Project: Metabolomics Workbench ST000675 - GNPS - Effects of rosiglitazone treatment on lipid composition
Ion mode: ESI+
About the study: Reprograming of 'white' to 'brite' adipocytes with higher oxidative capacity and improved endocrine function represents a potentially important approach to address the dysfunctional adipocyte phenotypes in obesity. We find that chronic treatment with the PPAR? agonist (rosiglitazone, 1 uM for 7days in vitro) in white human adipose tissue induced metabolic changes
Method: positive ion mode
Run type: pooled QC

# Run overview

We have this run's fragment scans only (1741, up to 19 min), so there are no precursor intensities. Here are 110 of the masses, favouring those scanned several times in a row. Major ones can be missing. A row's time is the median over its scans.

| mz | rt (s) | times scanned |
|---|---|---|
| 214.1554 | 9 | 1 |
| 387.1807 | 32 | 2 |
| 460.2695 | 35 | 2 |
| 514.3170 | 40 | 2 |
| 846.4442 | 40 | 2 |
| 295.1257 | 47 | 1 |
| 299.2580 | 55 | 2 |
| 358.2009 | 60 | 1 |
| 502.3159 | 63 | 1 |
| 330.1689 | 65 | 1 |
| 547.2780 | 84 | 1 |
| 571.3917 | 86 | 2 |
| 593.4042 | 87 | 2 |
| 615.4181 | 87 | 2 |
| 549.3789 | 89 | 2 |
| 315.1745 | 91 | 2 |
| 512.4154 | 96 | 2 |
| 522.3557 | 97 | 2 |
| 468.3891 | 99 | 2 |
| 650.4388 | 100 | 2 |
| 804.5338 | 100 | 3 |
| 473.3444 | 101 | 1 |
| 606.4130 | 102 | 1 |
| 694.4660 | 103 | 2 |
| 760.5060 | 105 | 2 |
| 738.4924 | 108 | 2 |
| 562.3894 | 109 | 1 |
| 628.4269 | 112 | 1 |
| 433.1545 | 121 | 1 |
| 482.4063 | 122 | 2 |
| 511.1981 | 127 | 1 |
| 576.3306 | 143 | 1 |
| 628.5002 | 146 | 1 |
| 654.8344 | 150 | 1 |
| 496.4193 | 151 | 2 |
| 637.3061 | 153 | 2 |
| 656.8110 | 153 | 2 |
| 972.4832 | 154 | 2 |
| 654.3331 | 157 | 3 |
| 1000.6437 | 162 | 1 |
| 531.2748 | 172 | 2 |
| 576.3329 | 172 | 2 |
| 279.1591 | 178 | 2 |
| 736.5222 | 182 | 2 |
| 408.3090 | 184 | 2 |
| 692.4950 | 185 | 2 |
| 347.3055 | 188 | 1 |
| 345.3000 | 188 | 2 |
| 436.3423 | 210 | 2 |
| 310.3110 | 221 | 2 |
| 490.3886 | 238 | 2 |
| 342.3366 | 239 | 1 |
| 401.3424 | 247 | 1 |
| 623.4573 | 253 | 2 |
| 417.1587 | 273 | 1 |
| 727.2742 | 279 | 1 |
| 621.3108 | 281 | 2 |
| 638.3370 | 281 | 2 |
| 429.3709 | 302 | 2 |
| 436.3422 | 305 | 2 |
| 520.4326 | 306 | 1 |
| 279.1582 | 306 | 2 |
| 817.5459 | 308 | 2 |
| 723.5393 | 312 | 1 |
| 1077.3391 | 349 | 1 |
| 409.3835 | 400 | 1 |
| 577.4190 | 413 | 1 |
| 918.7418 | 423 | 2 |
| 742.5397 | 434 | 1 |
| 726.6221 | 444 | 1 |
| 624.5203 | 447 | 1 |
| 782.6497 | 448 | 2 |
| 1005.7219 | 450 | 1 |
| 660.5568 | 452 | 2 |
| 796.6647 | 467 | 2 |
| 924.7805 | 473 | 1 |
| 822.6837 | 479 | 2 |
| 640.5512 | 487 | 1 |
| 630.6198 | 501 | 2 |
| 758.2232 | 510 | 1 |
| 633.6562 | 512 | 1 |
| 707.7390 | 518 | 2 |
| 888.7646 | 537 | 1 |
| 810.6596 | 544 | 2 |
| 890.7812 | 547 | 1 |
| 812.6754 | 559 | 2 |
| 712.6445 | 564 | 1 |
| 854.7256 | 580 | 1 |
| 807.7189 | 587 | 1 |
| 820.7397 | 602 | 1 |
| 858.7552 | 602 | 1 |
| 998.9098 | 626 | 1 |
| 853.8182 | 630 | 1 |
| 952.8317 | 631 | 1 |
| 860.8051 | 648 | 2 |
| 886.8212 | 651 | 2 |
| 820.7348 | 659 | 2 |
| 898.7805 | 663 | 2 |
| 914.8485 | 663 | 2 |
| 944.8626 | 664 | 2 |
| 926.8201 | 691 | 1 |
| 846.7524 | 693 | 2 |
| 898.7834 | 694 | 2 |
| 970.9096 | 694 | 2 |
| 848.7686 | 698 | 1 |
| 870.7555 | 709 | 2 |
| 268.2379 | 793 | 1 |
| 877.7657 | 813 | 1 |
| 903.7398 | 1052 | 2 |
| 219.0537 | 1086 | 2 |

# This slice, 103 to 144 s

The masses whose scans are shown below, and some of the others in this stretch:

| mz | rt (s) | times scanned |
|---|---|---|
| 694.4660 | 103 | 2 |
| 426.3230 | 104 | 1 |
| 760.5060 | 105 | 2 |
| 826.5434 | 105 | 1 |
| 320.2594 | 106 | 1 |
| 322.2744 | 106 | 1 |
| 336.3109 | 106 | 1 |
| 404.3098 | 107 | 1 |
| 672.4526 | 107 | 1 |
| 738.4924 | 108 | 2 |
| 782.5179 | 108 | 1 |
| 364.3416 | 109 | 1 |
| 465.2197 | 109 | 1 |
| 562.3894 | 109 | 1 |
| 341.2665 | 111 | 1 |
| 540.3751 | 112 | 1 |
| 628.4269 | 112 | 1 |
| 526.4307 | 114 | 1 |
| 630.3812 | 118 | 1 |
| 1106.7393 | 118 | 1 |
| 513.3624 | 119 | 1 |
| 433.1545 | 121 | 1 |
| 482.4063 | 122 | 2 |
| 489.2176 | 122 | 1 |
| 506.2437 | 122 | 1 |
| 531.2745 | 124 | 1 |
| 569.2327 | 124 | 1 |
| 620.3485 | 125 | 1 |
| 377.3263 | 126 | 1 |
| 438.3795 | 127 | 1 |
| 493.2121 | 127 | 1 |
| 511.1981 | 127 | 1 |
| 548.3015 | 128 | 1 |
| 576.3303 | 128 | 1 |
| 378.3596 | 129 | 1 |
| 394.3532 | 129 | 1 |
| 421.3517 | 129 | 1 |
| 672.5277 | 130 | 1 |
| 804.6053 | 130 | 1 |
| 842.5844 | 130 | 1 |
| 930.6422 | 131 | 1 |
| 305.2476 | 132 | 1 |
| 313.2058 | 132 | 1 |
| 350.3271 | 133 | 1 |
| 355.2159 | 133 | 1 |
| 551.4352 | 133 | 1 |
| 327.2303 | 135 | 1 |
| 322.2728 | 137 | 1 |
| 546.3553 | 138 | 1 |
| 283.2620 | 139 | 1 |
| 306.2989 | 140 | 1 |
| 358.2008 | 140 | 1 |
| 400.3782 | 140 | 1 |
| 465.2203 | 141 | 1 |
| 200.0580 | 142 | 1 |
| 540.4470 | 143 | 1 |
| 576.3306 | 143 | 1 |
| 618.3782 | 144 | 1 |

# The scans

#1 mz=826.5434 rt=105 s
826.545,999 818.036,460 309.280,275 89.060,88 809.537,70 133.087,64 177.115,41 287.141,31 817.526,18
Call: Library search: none. Formula: undetermined. Small ions: 133.087 C6H13O3+, 89.060 C4H9O2+. Commonly read as 89.060 (polyethylene glycol unit), though other structures fit.

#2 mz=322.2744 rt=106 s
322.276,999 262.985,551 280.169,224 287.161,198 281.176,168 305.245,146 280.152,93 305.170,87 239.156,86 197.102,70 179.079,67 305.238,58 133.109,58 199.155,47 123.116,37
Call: Tentative composition C20H36NO2+. A better scan would help confirm this.

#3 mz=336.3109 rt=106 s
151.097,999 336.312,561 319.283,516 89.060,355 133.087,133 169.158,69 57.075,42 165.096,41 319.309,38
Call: Likely Triethylene Glycol Monododecyl Ether, CCCCCCCCCCCCOCCOCCOCCO or a close isomer (C18H38O4, [M+NH4]+). Class: Organooxygen compounds.
Peak formulas, by exact mass: 336.312 precursor; 319.283 C18H39O4+; 169.158 C11H21O+; 151.097 C6H15O4+

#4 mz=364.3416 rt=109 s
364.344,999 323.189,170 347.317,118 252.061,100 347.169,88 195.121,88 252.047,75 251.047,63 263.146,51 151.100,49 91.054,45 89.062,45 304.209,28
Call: Tentative composition C20H46NO4+. The call may need more than this one scan.

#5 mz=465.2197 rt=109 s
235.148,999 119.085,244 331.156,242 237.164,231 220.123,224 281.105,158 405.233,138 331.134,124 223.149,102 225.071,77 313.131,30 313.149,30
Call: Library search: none. Tentative formulas, best first: C27H33N2O3S+ 0.17.

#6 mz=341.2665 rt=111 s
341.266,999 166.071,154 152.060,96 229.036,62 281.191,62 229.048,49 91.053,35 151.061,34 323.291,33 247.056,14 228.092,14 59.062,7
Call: Elutes with scan 3, and the two masses fit one molecule, C18H38O4, as [M+NH4]+ there and [M+Na]+ here. That would make the ion C18H38NaO4+.

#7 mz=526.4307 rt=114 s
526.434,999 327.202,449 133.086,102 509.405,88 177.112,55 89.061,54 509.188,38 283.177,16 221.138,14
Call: Ion C27H60NO8+, likely [M+NH4]+ of C27H56O8; structure open. Class: Organooxygen compounds.
Peak formulas, by exact mass: 526.434 precursor; 509.405 C27H57O8+; 327.202 C14H31O8+

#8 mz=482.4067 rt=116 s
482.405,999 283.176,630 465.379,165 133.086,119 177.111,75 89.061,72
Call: Ion C25H56NO7+, likely [M+NH4]+ of C25H52O7; structure open. Class: Organooxygen compounds.
Peak formulas, by exact mass: 482.405 precursor; 465.379 C25H53O7+; 283.176 C12H27O7+
Candidates for C25H52O7 [M+NH4]+, with the chance of each: CCCCCCCCCCCCCOCCOCCOCCOCCOCCOCCO 0.22; CCCCCCCCCCCC(C)OCCOCCOCCOCCOCCOCCO (in silico) 0.10; not listed 0.68

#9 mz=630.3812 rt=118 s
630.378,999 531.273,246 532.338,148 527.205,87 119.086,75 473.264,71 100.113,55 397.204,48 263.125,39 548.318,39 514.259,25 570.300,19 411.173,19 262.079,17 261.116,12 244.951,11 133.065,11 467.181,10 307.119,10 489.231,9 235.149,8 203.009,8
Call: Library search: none. Formula: undetermined. Small ions: 119.086 C9H11+, 100.113 C6H14N+.

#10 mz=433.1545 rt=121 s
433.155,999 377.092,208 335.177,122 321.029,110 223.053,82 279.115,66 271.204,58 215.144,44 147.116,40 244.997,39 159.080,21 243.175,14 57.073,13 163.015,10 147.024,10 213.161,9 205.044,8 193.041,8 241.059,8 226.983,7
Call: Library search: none. Tentative formulas, best first: C24H27NaO4P+ 0.10. Neutral losses: C4H8 to 377.092, H3PO4 to 335.177.

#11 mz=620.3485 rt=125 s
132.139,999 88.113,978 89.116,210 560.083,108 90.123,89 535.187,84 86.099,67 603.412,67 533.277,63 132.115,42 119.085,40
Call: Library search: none. Formula: undetermined. Small ions: 132.139 C7H18NO+, 88.113 C5H14N+.

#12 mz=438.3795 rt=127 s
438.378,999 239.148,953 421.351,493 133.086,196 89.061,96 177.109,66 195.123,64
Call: Ion C23H52NO6+, likely [M+NH4]+ of C23H48O6; structure open. Class: Organooxygen compounds.
Peak formulas, by exact mass: 438.378 precursor; 421.351 C23H49O6+; 239.148 C10H23O6+; 195.123 C8H19O5+
Candidates for C23H48O6 [M+NH4]+, with the chance of each: 2-[2-[2-[2-(2-tridecoxyethoxy)ethoxy]ethoxy]ethoxy]ethanol, CCCCCCCCCCCCCOCCOCCOCCOCCOCCO 0.20; CCCCCCCCCCCC(C)OCCOCCOCCOCCOCCO (in silico) 0.08; CC(C)CC(C)CCCC(C)CCOCCOCCOCCOCCOCCO 0.03; not listed 0.69

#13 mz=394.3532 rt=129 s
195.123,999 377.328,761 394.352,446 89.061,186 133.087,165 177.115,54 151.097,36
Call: Ion C21H48NO5+, likely [M+NH4]+ of C21H44O5; structure open. Class: Organooxygen compounds.
Peak formulas, by exact mass: 394.352 precursor; 377.328 C21H45O5+; 195.123 C8H19O5+
Candidates for C21H44O5 [M+NH4]+, with the chance of each: 2-[2-[2-(2-tridecoxyethoxy)ethoxy]ethoxy]ethanol, CCCCCCCCCCCCCOCCOCCOCCOCCO 0.26; 2-[2-[2-[2-(11-methyldodecoxy)ethoxy]ethoxy]ethoxy]ethanol, CC(C)CCCCCCCCCCOCCOCCOCCOCCO 0.03; not listed 0.71

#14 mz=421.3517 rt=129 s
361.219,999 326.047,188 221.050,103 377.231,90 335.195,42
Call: Comes out with scan 12, and the two masses fit one molecule, C23H48O6, as [M+NH4]+ there and [M+H]+ here. So this ion is probably C23H49O6+.

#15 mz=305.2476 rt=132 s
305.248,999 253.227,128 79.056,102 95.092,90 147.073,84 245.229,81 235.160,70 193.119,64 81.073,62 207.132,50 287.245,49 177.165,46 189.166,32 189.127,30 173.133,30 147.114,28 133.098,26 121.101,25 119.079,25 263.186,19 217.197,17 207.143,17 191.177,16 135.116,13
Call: Tentative composition C20H33O2+.

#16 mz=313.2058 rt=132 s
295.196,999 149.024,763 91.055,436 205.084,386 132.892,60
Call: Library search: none. Formula: undetermined. Neutral losses: H2O to 295.196. Small ions: 91.055 C7H7+. Commonly read as 91.055 (benzyl or tropylium), though other structures fit.

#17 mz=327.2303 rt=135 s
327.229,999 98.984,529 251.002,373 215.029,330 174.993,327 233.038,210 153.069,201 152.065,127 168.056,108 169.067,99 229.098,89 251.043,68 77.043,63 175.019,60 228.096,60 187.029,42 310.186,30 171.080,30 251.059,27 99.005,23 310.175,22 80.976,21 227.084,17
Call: Tentative composition C20H32NaO2+. Another ion of the same compound would help confirm this.

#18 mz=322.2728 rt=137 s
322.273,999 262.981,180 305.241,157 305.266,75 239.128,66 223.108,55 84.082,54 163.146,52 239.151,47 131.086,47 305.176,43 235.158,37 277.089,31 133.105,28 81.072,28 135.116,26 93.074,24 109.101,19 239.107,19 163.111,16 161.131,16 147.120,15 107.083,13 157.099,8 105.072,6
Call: Tentative composition C20H36NO2+.

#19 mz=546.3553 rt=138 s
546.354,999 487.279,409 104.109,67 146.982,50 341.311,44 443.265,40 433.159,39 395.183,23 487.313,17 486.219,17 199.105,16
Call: A weak lead: LPC 18:0, C26H54NO7P, [M+Na]+. A better scan would help confirm this.
Peak formulas, by exact mass: 546.354 precursor; 487.279 C23H45NaO7P+; 146.982 C2H5NaO4P+

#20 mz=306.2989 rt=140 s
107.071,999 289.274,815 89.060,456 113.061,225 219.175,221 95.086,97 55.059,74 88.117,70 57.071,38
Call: Ion C17H40NO3+, likely [M+NH4]+ of C17H36O3; structure open. Class: Organooxygen compounds.
Peak formulas, by exact mass: 289.274 C17H37O3+; 107.071 C4H11O3+; 95.086 C7H11+
Candidates for C17H36O3 [M+NH4]+, with the chance of each: 2-(2-tridecoxyethoxy)ethanol, CCCCCCCCCCCCCOCCOCCO 0.44; 2-[2-(11-methyldodecoxy)ethoxy]ethanol, CC(C)CCCCCCCCCCOCCOCCO 0.03; not listed 0.53

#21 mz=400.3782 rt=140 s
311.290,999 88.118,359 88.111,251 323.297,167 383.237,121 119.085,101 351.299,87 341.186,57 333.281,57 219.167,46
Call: Tentative composition C24H50NO3+.

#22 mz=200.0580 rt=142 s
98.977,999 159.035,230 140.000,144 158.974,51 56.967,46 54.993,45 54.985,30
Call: Probably not a sample metabolite as such: calcium adduct ion, CaC7H14NO3+.

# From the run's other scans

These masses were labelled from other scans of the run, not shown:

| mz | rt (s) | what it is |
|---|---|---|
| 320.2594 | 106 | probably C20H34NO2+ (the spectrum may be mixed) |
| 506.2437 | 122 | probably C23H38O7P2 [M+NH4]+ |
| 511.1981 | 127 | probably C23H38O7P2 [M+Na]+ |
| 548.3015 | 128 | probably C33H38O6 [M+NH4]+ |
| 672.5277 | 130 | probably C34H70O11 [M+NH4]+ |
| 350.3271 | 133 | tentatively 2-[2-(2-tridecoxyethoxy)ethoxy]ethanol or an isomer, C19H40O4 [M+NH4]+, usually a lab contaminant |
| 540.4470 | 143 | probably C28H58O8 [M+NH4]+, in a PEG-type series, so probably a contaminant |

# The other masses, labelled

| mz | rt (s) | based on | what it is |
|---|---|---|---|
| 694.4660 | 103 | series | likely an ethoxylated polymer, in a series 44.026 Da apart in neutral mass |
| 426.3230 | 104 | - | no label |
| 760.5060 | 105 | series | likely an ethoxylated polymer, in a series 44.026 Da apart in neutral mass |
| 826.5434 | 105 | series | likely an ethoxylated polymer, in a series 44.026 Da apart in neutral mass |
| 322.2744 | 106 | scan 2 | tentatively C20H36NO2+ |
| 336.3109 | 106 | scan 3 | likely Triethylene Glycol Monododecyl Ether or an isomer, C18H38O4 [M+NH4]+, usually a lab contaminant |
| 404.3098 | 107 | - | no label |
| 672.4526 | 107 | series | likely an ethoxylated polymer, in a series 44.026 Da apart in neutral mass |
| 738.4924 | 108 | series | likely an ethoxylated polymer, in a series 44.026 Da apart in neutral mass |
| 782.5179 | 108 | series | likely an ethoxylated polymer, in a series 44.026 Da apart in neutral mass |
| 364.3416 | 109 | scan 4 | tentatively C20H46NO4+ |
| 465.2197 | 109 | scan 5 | no label |
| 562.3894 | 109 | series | likely an ethoxylated polymer, in a series 44.026 Da apart in neutral mass |
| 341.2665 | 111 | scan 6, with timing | probably [M+Na]+ of the molecule that gives 336.3109 (likely Triethylene Glycol Monododecyl Ether or an isomer), usually a lab contaminant |
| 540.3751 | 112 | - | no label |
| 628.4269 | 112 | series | likely an ethoxylated polymer, in a series 44.026 Da apart in neutral mass |
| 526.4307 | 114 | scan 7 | probably C27H56O8 [M+NH4]+, in a PEG-type series, so probably a contaminant |
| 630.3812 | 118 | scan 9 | no label |
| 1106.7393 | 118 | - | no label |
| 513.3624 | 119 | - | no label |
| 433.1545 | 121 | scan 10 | no label |
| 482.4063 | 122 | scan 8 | probably C25H52O7 [M+NH4]+, in a PEG-type series, so probably a contaminant |
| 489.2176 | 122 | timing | probably [M+H]+ of the molecule that gives 506.2437 (C23H38O7P2) |
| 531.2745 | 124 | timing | probably [M+H]+ of the molecule that gives 548.3015 (C33H38O6) |
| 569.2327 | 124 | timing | probably [M+K]+ of the molecule that gives 548.3015 (C33H38O6) |
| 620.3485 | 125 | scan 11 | no label |
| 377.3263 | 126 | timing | probably [M+H]+ of the molecule that gives 394.3532 (C21H44O5), in a PEG-type series, so probably a contaminant |
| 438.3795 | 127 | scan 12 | probably C23H48O6 [M+NH4]+, in a PEG-type series, so probably a contaminant |
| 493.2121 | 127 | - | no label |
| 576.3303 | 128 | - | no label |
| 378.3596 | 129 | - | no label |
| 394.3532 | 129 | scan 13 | probably C21H44O5 [M+NH4]+, in a PEG-type series, so probably a contaminant |
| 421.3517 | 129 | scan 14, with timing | probably [M+H]+ of the molecule that gives 438.3795 (C23H48O6), in a PEG-type series, so probably a contaminant |
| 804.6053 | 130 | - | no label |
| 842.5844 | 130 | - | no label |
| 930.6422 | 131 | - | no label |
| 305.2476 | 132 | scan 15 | tentatively C20H33O2+ |
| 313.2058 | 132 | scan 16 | no label |
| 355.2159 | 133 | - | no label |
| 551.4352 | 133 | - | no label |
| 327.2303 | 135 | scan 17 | tentatively C20H32NaO2+ |
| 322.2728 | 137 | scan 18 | tentatively C20H36NO2+ |
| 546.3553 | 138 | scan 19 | tentatively LPC 18:0, C26H54NO7P [M+Na]+ |
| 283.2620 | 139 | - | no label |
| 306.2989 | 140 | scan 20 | probably C17H36O3 [M+NH4]+, in a PEG-type series, so probably a contaminant |
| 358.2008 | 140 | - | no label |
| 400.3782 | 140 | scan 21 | tentatively C24H50NO3+ |
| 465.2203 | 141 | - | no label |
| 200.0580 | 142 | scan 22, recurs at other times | probably a calcium adduct ion (perhaps background, or a peak's tail) |
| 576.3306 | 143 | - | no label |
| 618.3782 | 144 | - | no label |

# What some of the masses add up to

- At 106 s, 2 masses probably come from one molecule, likely Triethylene Glycol Monododecyl Ether or an isomer (C18H38O4), usually a lab contaminant: 336.3109 [M+NH4]+ and 341.2665 [M+Na]+.
- At 122 s, 2 masses probably come from one molecule, C23H38O7P2: 506.2437 [M+NH4]+ and 489.2176 [M+H]+.
- At 127 s, 2 masses probably come from one molecule, C23H48O6, in a PEG-type series, so probably a contaminant: 438.3795 [M+NH4]+ and 421.3517 [M+H]+.
- At 128 s, 3 masses probably come from one molecule, C33H38O6: 548.3015 [M+NH4]+, 531.2745 [M+H]+ and 569.2327 [M+K]+.
- At 129 s, 2 masses probably come from one molecule, C21H44O5, in a PEG-type series, so probably a contaminant: 394.3532 [M+NH4]+ and 377.3263 [M+H]+.